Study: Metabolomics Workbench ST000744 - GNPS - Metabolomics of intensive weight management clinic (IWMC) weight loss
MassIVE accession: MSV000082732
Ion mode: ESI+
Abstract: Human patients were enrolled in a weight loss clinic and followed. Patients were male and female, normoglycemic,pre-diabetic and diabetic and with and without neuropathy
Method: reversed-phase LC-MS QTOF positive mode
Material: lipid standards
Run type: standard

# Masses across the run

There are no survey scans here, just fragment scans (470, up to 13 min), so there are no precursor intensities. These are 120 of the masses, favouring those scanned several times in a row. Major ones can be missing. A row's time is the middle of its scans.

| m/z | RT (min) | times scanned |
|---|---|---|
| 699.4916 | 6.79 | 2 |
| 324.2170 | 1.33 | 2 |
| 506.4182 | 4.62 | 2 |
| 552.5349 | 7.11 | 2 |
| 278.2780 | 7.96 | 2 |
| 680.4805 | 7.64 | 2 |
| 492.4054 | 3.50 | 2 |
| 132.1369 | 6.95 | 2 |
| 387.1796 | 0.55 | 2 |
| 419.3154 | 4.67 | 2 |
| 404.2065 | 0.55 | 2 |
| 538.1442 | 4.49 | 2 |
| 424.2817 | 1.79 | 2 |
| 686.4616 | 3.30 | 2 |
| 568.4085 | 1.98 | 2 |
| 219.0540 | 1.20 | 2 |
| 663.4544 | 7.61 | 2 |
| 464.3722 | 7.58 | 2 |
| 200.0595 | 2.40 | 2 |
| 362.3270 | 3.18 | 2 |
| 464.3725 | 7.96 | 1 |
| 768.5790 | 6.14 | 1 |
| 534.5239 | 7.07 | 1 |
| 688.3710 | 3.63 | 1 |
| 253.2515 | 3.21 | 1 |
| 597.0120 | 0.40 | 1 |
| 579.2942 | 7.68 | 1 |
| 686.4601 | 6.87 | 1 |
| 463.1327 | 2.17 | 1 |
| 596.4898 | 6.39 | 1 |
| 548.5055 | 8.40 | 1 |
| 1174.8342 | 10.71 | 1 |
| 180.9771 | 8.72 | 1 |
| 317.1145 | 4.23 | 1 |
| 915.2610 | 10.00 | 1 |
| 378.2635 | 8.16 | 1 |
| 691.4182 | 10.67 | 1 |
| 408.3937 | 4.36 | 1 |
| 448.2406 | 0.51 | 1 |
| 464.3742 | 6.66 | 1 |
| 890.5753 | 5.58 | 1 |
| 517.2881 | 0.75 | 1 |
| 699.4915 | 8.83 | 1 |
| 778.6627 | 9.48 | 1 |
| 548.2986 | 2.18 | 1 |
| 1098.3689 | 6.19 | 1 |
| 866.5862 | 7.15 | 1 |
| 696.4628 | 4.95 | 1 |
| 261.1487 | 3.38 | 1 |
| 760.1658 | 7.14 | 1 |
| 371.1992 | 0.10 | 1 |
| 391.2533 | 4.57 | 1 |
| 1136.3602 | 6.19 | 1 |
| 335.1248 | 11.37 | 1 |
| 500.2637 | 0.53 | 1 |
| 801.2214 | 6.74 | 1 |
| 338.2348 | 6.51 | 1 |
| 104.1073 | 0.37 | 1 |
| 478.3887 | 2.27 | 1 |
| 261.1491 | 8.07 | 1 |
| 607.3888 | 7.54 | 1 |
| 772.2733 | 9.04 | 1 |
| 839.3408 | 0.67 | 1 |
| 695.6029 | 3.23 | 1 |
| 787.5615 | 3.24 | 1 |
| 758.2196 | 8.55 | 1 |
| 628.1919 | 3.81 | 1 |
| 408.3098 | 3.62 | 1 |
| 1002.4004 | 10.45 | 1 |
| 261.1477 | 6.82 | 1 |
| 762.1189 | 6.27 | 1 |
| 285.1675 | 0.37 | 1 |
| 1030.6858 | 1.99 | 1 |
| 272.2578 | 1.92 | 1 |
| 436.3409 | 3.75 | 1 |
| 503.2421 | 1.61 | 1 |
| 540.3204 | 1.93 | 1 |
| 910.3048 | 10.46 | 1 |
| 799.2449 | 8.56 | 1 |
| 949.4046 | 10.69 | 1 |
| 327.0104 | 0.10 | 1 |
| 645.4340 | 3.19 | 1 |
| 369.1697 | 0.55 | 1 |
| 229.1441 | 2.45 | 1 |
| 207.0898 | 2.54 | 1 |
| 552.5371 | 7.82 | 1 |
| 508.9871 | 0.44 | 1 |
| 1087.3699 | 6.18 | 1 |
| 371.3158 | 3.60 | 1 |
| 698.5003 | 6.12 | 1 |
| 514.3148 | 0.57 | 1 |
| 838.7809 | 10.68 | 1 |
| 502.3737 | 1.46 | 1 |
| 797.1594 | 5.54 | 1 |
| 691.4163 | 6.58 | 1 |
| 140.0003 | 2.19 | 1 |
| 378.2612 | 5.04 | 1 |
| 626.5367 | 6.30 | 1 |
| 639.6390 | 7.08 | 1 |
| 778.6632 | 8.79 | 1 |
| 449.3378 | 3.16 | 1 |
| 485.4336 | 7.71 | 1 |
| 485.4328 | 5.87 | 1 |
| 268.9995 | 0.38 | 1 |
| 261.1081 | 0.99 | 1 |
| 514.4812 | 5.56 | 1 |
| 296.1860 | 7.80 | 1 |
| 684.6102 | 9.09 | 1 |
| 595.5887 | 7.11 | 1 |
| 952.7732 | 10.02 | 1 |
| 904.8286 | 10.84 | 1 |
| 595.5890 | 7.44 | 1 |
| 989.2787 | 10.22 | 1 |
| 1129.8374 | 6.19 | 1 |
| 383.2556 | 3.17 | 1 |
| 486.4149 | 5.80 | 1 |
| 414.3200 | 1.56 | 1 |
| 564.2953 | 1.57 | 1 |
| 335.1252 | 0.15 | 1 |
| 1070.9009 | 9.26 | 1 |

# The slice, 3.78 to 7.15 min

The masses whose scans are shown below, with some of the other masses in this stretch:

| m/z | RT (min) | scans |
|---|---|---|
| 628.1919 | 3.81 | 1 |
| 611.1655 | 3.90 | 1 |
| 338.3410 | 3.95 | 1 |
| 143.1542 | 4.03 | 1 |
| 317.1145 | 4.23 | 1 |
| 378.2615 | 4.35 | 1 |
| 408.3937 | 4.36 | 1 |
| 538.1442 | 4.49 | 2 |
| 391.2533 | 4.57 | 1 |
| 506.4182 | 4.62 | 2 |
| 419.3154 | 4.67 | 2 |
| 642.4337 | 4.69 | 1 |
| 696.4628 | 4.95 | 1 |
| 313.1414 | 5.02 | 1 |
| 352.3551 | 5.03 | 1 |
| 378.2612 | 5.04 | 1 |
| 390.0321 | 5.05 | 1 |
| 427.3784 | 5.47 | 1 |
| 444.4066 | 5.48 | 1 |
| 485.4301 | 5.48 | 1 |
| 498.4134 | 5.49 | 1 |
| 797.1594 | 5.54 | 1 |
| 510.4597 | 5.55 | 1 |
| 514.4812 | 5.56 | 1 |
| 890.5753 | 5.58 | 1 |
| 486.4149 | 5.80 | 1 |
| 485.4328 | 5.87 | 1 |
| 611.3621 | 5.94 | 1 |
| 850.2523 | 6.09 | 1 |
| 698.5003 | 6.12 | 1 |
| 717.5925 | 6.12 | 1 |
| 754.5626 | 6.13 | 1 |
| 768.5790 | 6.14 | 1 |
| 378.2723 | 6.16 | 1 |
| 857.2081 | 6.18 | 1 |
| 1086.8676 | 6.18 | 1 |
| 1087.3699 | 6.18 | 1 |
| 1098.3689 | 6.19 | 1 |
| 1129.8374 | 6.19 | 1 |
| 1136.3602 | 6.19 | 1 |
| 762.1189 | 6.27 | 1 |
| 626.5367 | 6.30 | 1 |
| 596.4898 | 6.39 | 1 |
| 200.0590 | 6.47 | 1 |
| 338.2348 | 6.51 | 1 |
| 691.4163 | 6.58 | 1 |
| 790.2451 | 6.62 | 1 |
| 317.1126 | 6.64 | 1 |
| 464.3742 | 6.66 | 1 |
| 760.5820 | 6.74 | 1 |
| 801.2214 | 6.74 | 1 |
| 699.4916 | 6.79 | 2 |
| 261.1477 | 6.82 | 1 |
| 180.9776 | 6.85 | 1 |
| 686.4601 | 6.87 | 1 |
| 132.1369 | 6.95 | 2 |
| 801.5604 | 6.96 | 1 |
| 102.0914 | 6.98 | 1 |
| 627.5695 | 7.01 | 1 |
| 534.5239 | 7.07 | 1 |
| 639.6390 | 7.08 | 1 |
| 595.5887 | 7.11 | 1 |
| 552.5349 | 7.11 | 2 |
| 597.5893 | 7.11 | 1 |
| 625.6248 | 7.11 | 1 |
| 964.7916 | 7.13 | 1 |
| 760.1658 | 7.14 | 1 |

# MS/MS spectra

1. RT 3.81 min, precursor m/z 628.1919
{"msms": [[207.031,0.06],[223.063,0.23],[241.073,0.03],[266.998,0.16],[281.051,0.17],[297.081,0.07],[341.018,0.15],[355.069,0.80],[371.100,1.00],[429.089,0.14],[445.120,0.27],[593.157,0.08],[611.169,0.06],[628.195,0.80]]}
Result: No confident formula. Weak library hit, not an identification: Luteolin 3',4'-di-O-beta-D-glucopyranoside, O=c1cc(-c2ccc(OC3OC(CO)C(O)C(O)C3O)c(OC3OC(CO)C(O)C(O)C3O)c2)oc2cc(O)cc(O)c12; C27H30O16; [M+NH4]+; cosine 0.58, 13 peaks.

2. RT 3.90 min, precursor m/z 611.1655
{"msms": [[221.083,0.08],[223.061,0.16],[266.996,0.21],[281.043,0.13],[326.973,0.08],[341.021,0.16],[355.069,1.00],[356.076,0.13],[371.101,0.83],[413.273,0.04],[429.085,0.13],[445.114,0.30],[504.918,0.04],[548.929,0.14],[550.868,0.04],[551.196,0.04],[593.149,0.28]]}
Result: Likely siloxane background ion. Confidence 0.95.

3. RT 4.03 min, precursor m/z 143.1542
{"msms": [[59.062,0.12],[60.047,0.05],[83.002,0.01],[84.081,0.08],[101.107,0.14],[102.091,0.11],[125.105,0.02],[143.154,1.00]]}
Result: Likely formula C8H18N2 ([M+H]+, ion C8H19N2+).

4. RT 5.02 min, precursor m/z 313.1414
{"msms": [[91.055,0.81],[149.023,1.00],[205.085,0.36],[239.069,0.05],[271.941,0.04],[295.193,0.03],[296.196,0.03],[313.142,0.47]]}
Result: [M+H]+ of C19H20O4: Benzyl butyl phthalate, CCCCOC(=O)c1ccccc1C(=O)OCc1ccccc1, or an isomer much like it. Confidence 0.94. Likely class: Benzene and substituted derivatives.
Peak assignments: m/z 91.055 C7H7+; m/z 149.023 C8H5O3+; m/z 205.085 C12H13O3+; m/z 239.069 C15H11O3+; m/z 313.142 C19H21O4+ (precursor)
Chance of each structure for C19H20O4 [M+H]+: Benzyl butyl phthalate, CCCCOC(=O)c1ccccc1C(=O)OCc1ccccc1, p=0.45; something else, p=0.55

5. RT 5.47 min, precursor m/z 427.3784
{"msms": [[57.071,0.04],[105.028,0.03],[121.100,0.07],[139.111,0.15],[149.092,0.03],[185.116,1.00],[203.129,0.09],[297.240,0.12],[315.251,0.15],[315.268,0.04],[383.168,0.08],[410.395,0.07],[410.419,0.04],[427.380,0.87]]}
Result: Likely formula C26H50O4 ([M+H]+, ion C26H51O4+). Confidence 0.98. Likely class: Fatty Acyls.
Peak assignments: m/z 121.100 C9H13+; m/z 139.111 C9H15O+; m/z 185.116 C10H17O3+; m/z 297.240 C18H33O3+; m/z 315.251 C18H35O4+; m/z 427.380 C26H51O4+ (precursor)

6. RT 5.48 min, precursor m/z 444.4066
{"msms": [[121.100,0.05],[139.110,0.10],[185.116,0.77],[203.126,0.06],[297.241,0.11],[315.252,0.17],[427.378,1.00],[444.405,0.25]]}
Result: Comes out with scan 5, and together they fit one molecule, C26H50O4, as [M+H]+ there and [M+NH4]+ here. The ion is then C26H54NO4+.
Peak assignments: m/z 121.100 C9H13+; m/z 139.110 C9H15O+; m/z 185.116 C10H17O3+; m/z 203.126 C10H19O4+; m/z 315.252 C18H35O4+; m/z 427.378 C26H51O4+; m/z 444.405 C26H54NO4+ (precursor)

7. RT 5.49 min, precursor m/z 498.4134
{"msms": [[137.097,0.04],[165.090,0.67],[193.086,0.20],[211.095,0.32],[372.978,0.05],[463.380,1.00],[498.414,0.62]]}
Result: Likely formula C29H52O5 ([M+NH4]+, ion C29H56NO5+). Confidence 0.98.
Peak assignments: m/z 165.090 C10H13O2+; m/z 193.086 C11H13O3+; m/z 211.095 C11H15O4+; m/z 463.380 C29H51O4+; m/z 498.414 C29H56NO5+ (precursor)

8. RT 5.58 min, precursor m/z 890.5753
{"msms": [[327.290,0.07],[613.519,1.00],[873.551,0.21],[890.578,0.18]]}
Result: Likely formula C46H81O13P ([M+NH4]+, ion C46H85NO13P+). Confidence 0.99. Likely class: Glycerophospholipids.
Peak assignments: m/z 327.290 C20H39O3+; m/z 613.519 C40H69O4+; m/z 873.551 C46H82O13P+; m/z 890.578 C46H85NO13P+ (precursor)

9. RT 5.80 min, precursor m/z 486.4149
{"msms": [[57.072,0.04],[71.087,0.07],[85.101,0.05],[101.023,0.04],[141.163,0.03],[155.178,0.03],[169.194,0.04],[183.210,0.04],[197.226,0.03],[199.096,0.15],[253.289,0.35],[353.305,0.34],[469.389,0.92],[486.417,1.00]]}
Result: Likely formula C28H52O5 ([M+NH4]+, ion C28H56NO5+). Confidence 0.97.
Peak assignments: m/z 85.101 C6H13+; m/z 101.023 C4H5O3+; m/z 169.194 C12H25+; m/z 183.210 C13H27+; m/z 199.096 C10H15O4+; m/z 253.289 C18H37+; m/z 353.305 C22H41O3+; m/z 469.389 C28H53O5+; m/z 486.417 C28H56NO5+ (precursor)

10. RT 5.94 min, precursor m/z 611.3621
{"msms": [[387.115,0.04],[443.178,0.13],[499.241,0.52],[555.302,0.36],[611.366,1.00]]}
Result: Tentative composition C40H52O3P+. Confidence 0.66. Likely class: Benzene and substituted derivatives.
Peak assignments: m/z 387.115 C24H20O3P+; m/z 443.178 C28H28O3P+; m/z 499.241 C32H36O3P+; m/z 555.302 C36H44O3P+; m/z 611.366 C40H52O3P+ (precursor)
Chance of each structure for C40H51O3P [M+H]+: CC(C)(C)c1ccc(OP(Oc2ccc(-c3ccccc3)cc2)Oc2ccc(C(C)(C)C)cc2C(C)(C)C)c(C(C)(C)C)c1 (in silico), p=0.10; something else, p=0.90

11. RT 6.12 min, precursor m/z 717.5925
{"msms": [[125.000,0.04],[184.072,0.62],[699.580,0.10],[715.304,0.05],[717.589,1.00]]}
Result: sphingomyelin; SM 35:1;O2; C40H81N2O6P; [M+H]+.
Peak assignments: m/z 125.000 C2H6O4P+; m/z 184.072 C5H15NO4P+; m/z 699.580 C40H80N2O5P+; m/z 717.589 C40H82N2O6P+ (precursor)

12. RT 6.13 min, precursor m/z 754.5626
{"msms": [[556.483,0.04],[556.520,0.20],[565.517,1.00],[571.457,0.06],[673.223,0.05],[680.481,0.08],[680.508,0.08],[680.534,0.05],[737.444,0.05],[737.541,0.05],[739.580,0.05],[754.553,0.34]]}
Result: Precursor ion composition C39H81NO10P+; no structure assigned.
Peak assignments: m/z 556.483 C33H67NO3P+; m/z 565.517 C36H69O4+; m/z 571.457 C33H63O7+; m/z 680.481 C35H71NO9P+; m/z 754.553 C39H81NO10P+ (precursor)

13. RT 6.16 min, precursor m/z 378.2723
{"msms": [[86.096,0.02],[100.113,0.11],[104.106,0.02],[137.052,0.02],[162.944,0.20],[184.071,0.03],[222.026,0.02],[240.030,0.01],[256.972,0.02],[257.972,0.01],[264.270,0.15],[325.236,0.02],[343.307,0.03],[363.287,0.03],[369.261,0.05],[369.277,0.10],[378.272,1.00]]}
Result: Small ions: 104.106 C5H14NO+, 100.113 C6H14N+, 86.096 C5H12N+. No confident formula. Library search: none.

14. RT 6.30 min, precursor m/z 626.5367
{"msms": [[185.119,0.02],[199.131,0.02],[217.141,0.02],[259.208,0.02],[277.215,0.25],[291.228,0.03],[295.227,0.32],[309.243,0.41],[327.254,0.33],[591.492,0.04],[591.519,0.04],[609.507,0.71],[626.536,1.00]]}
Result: C37H72NO6+ fits the precursor's mass; [M+NH4]+ of C37H68O6. Structure not assigned.
Peak assignments: m/z 277.215 C18H29O2+; m/z 295.227 C18H31O3+; m/z 309.243 C19H33O3+; m/z 327.254 C19H35O4+; m/z 591.492 C37H67O5+; m/z 609.507 C37H69O6+; m/z 626.536 C37H72NO6+ (precursor)

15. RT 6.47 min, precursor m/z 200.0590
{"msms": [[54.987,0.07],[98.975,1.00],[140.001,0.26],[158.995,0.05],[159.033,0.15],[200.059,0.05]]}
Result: Probably not a sample metabolite as such: calcium adduct ion, CaC7H14NO3+. Confidence 0.58.

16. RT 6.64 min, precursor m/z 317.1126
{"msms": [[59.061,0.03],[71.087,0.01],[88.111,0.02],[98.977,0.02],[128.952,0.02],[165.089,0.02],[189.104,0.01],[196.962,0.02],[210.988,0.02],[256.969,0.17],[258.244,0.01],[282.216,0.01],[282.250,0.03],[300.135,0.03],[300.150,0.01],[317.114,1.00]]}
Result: Small ions: 88.111 C5H14N+, 71.087 C5H11+, 59.061 C2H7N2+. No confident formula. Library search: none.

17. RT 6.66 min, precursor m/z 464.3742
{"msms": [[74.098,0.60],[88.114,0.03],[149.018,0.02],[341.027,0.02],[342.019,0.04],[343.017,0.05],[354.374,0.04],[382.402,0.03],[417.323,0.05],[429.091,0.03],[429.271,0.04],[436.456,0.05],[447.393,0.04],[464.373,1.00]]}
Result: Small ions: 74.098 C4H12N+. Candidate ion formulas, none certain: C28H50NO4+ 0.22. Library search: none.

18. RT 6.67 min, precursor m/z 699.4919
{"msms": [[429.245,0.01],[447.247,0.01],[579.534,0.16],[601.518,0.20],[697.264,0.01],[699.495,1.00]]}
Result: Likely formula C37H73O8P ([M+Na]+, ion C37H73NaO8P+). Confidence 0.80. Likely class: Glycerophospholipids.
Peak assignments: m/z 579.534 C35H72NaO4+; m/z 601.518 C37H70NaO4+; m/z 699.495 C37H73NaO8P+ (precursor)

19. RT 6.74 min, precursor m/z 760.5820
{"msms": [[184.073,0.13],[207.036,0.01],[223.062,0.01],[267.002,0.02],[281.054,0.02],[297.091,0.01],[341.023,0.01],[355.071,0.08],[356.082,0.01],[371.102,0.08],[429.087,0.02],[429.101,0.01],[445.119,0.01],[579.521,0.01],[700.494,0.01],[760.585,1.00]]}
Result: phosphatidylcholine; PC 34:1; C42H82NO8P; [M+H]+.
Peak assignments: m/z 184.073 C5H15NO4P+; m/z 281.054 C13H14O5P+; m/z 760.585 C42H83NO8P+ (precursor)

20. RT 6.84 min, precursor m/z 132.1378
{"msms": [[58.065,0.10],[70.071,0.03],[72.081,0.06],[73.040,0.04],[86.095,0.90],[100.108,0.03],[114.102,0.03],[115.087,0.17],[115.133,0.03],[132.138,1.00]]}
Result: Likely formula C7H17NO ([M+H]+, ion C7H18NO+). Confidence 0.92. Likely class: Organonitrogen compounds.
Peak assignments: m/z 58.065 C3H8N+; m/z 72.081 C4H10N+; m/z 86.095 C5H12N+; m/z 132.138 C7H18NO+ (precursor)

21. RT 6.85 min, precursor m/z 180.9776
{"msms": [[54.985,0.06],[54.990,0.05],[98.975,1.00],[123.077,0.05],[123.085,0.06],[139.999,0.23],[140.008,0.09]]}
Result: Likely inorganic or metal-containing ion. Confidence 0.80.

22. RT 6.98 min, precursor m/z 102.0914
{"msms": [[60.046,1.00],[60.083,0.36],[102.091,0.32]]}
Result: Tentative composition C5H12NO+.

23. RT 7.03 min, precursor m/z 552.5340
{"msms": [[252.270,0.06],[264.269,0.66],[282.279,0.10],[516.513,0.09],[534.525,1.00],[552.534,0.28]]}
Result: The fragments point to ceramide: Cer 18:1;O2/17:0, C35H69NO3, [M+H]+.
Peak assignments: m/z 252.270 C17H34N+; m/z 264.269 C18H34N+; m/z 282.279 C18H36NO+; m/z 516.513 C35H66NO+; m/z 534.525 C35H68NO2+; m/z 552.534 C35H70NO3+ (precursor)

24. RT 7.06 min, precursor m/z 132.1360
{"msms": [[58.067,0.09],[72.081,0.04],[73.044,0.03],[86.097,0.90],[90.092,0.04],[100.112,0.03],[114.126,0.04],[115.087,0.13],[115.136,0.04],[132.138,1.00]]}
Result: Small ions: 86.097 C5H12N+. Often a marker: 86.097 (leucine or isoleucine immonium); isomers are possible. No confident formula. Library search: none.

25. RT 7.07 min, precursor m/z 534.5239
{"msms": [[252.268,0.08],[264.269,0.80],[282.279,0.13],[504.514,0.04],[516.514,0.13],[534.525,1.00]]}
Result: Appears at about the same time as scan 23, and together they fit one molecule, C35H69NO3, as [M+H]+ there and [M+H-H2O]+ here. The ion is then C35H68NO2+.
Peak assignments: m/z 252.268 C17H34N+; m/z 264.269 C18H34N+; m/z 282.279 C18H36NO+; m/z 504.514 C34H66NO+; m/z 516.514 C35H66NO+; m/z 534.525 C35H68NO2+ (precursor)

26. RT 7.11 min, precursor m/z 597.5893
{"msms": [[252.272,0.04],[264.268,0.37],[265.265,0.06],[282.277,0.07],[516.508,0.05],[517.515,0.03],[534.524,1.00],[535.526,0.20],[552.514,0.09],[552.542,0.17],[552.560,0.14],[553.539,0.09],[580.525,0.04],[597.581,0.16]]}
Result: Likely the lipid Cer 37:1;O2 (C37H73NO3, [M+NH4]+). Confidence 0.75.
Peak assignments: m/z 264.268 C18H34N+; m/z 265.265 C17H33N2+; m/z 282.277 C18H36NO+; m/z 516.508 C35H66NO+; m/z 534.524 C35H68NO2+

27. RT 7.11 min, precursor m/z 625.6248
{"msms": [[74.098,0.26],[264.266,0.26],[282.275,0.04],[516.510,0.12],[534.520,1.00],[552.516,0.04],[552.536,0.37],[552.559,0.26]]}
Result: Candidate ion formulas, none certain: C39H81N2O3+ 0.14. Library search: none.

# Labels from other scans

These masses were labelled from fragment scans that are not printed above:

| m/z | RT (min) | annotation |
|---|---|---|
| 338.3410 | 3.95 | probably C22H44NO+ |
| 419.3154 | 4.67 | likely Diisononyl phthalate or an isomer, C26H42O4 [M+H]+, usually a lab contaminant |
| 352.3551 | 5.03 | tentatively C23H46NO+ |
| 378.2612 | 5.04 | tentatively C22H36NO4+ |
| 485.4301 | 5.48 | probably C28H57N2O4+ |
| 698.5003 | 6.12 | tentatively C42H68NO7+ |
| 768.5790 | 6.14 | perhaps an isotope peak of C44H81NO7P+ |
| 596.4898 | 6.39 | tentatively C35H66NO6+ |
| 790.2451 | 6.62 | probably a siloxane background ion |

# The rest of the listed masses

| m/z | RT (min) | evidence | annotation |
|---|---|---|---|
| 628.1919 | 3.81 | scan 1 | no label |
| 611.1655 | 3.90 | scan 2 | probably a siloxane background ion |
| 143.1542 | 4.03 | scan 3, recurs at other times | probably C8H18N2 [M+H]+ (perhaps background, or a peak's tail) |
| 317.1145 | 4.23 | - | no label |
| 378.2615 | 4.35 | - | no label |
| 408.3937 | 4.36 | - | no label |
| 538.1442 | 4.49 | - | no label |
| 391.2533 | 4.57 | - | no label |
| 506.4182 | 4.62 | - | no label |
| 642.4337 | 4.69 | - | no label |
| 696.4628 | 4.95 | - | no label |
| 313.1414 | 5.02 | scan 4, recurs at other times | Benzyl butyl phthalate or an isomer, C19H20O4 [M+H]+, usually a lab contaminant (perhaps background, or a peak's tail) |
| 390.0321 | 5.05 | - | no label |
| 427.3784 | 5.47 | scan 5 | probably C26H50O4 [M+H]+ |
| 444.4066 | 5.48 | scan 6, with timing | probably [M+NH4]+ of the molecule that gives 427.3784 (C26H50O4) |
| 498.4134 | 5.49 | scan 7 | probably C29H52O5 [M+NH4]+ |
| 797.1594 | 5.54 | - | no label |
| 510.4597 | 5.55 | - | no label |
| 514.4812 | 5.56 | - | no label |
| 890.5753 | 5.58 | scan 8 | probably C46H81O13P [M+NH4]+ |
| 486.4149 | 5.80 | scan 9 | probably C28H52O5 [M+NH4]+ |
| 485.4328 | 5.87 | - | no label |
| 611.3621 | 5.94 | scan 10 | tentatively C40H52O3P+ |
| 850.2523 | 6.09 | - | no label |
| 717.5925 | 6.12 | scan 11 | SM 35:1;O2, C40H81N2O6P [M+H]+ |
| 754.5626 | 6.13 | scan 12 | C39H81NO10P+ |
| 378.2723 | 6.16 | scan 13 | no label |
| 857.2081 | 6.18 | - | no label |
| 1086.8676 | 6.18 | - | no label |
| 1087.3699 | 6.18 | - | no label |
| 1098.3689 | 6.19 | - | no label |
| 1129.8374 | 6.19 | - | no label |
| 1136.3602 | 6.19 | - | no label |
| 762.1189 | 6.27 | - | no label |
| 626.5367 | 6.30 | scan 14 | probably C37H68O6 [M+NH4]+ |
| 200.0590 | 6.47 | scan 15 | probably a calcium adduct ion |
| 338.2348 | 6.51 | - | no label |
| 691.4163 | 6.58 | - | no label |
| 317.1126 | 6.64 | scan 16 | no label |
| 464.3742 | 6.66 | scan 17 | no label |
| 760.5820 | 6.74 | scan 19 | PC 34:1, C42H82NO8P [M+H]+ |
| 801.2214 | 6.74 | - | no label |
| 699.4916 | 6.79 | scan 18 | probably C37H73O8P [M+Na]+ |
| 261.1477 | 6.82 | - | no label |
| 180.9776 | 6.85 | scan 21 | probably an inorganic or metal-containing ion |
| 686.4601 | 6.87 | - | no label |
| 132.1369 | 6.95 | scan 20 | probably C7H17NO [M+H]+ |
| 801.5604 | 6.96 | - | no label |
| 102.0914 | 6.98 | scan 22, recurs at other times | tentatively C5H12NO+ (perhaps background, or a peak's tail) |
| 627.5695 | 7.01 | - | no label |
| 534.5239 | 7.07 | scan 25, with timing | probably [M+H-H2O]+ of the molecule that gives 552.5349 (Cer 18:1;O2/17:0) |
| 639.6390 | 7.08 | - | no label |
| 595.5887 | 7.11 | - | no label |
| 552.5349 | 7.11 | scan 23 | Cer 18:1;O2/17:0, C35H69NO3 [M+H]+ |
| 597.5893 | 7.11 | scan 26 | likely Cer 37:1;O2, C37H73NO3 [M+NH4]+ |
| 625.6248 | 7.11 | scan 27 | no label |
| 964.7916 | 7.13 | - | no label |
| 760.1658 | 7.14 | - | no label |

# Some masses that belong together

- At 5.47 min, 2 masses probably come from one molecule, C26H50O4: 427.3784 [M+H]+ and 444.4066 [M+NH4]+.
- At 7.11 min, 2 masses probably come from one molecule, Cer 18:1;O2/17:0 (C35H69NO3): 552.5349 [M+H]+ and 534.5239 [M+H-H2O]+.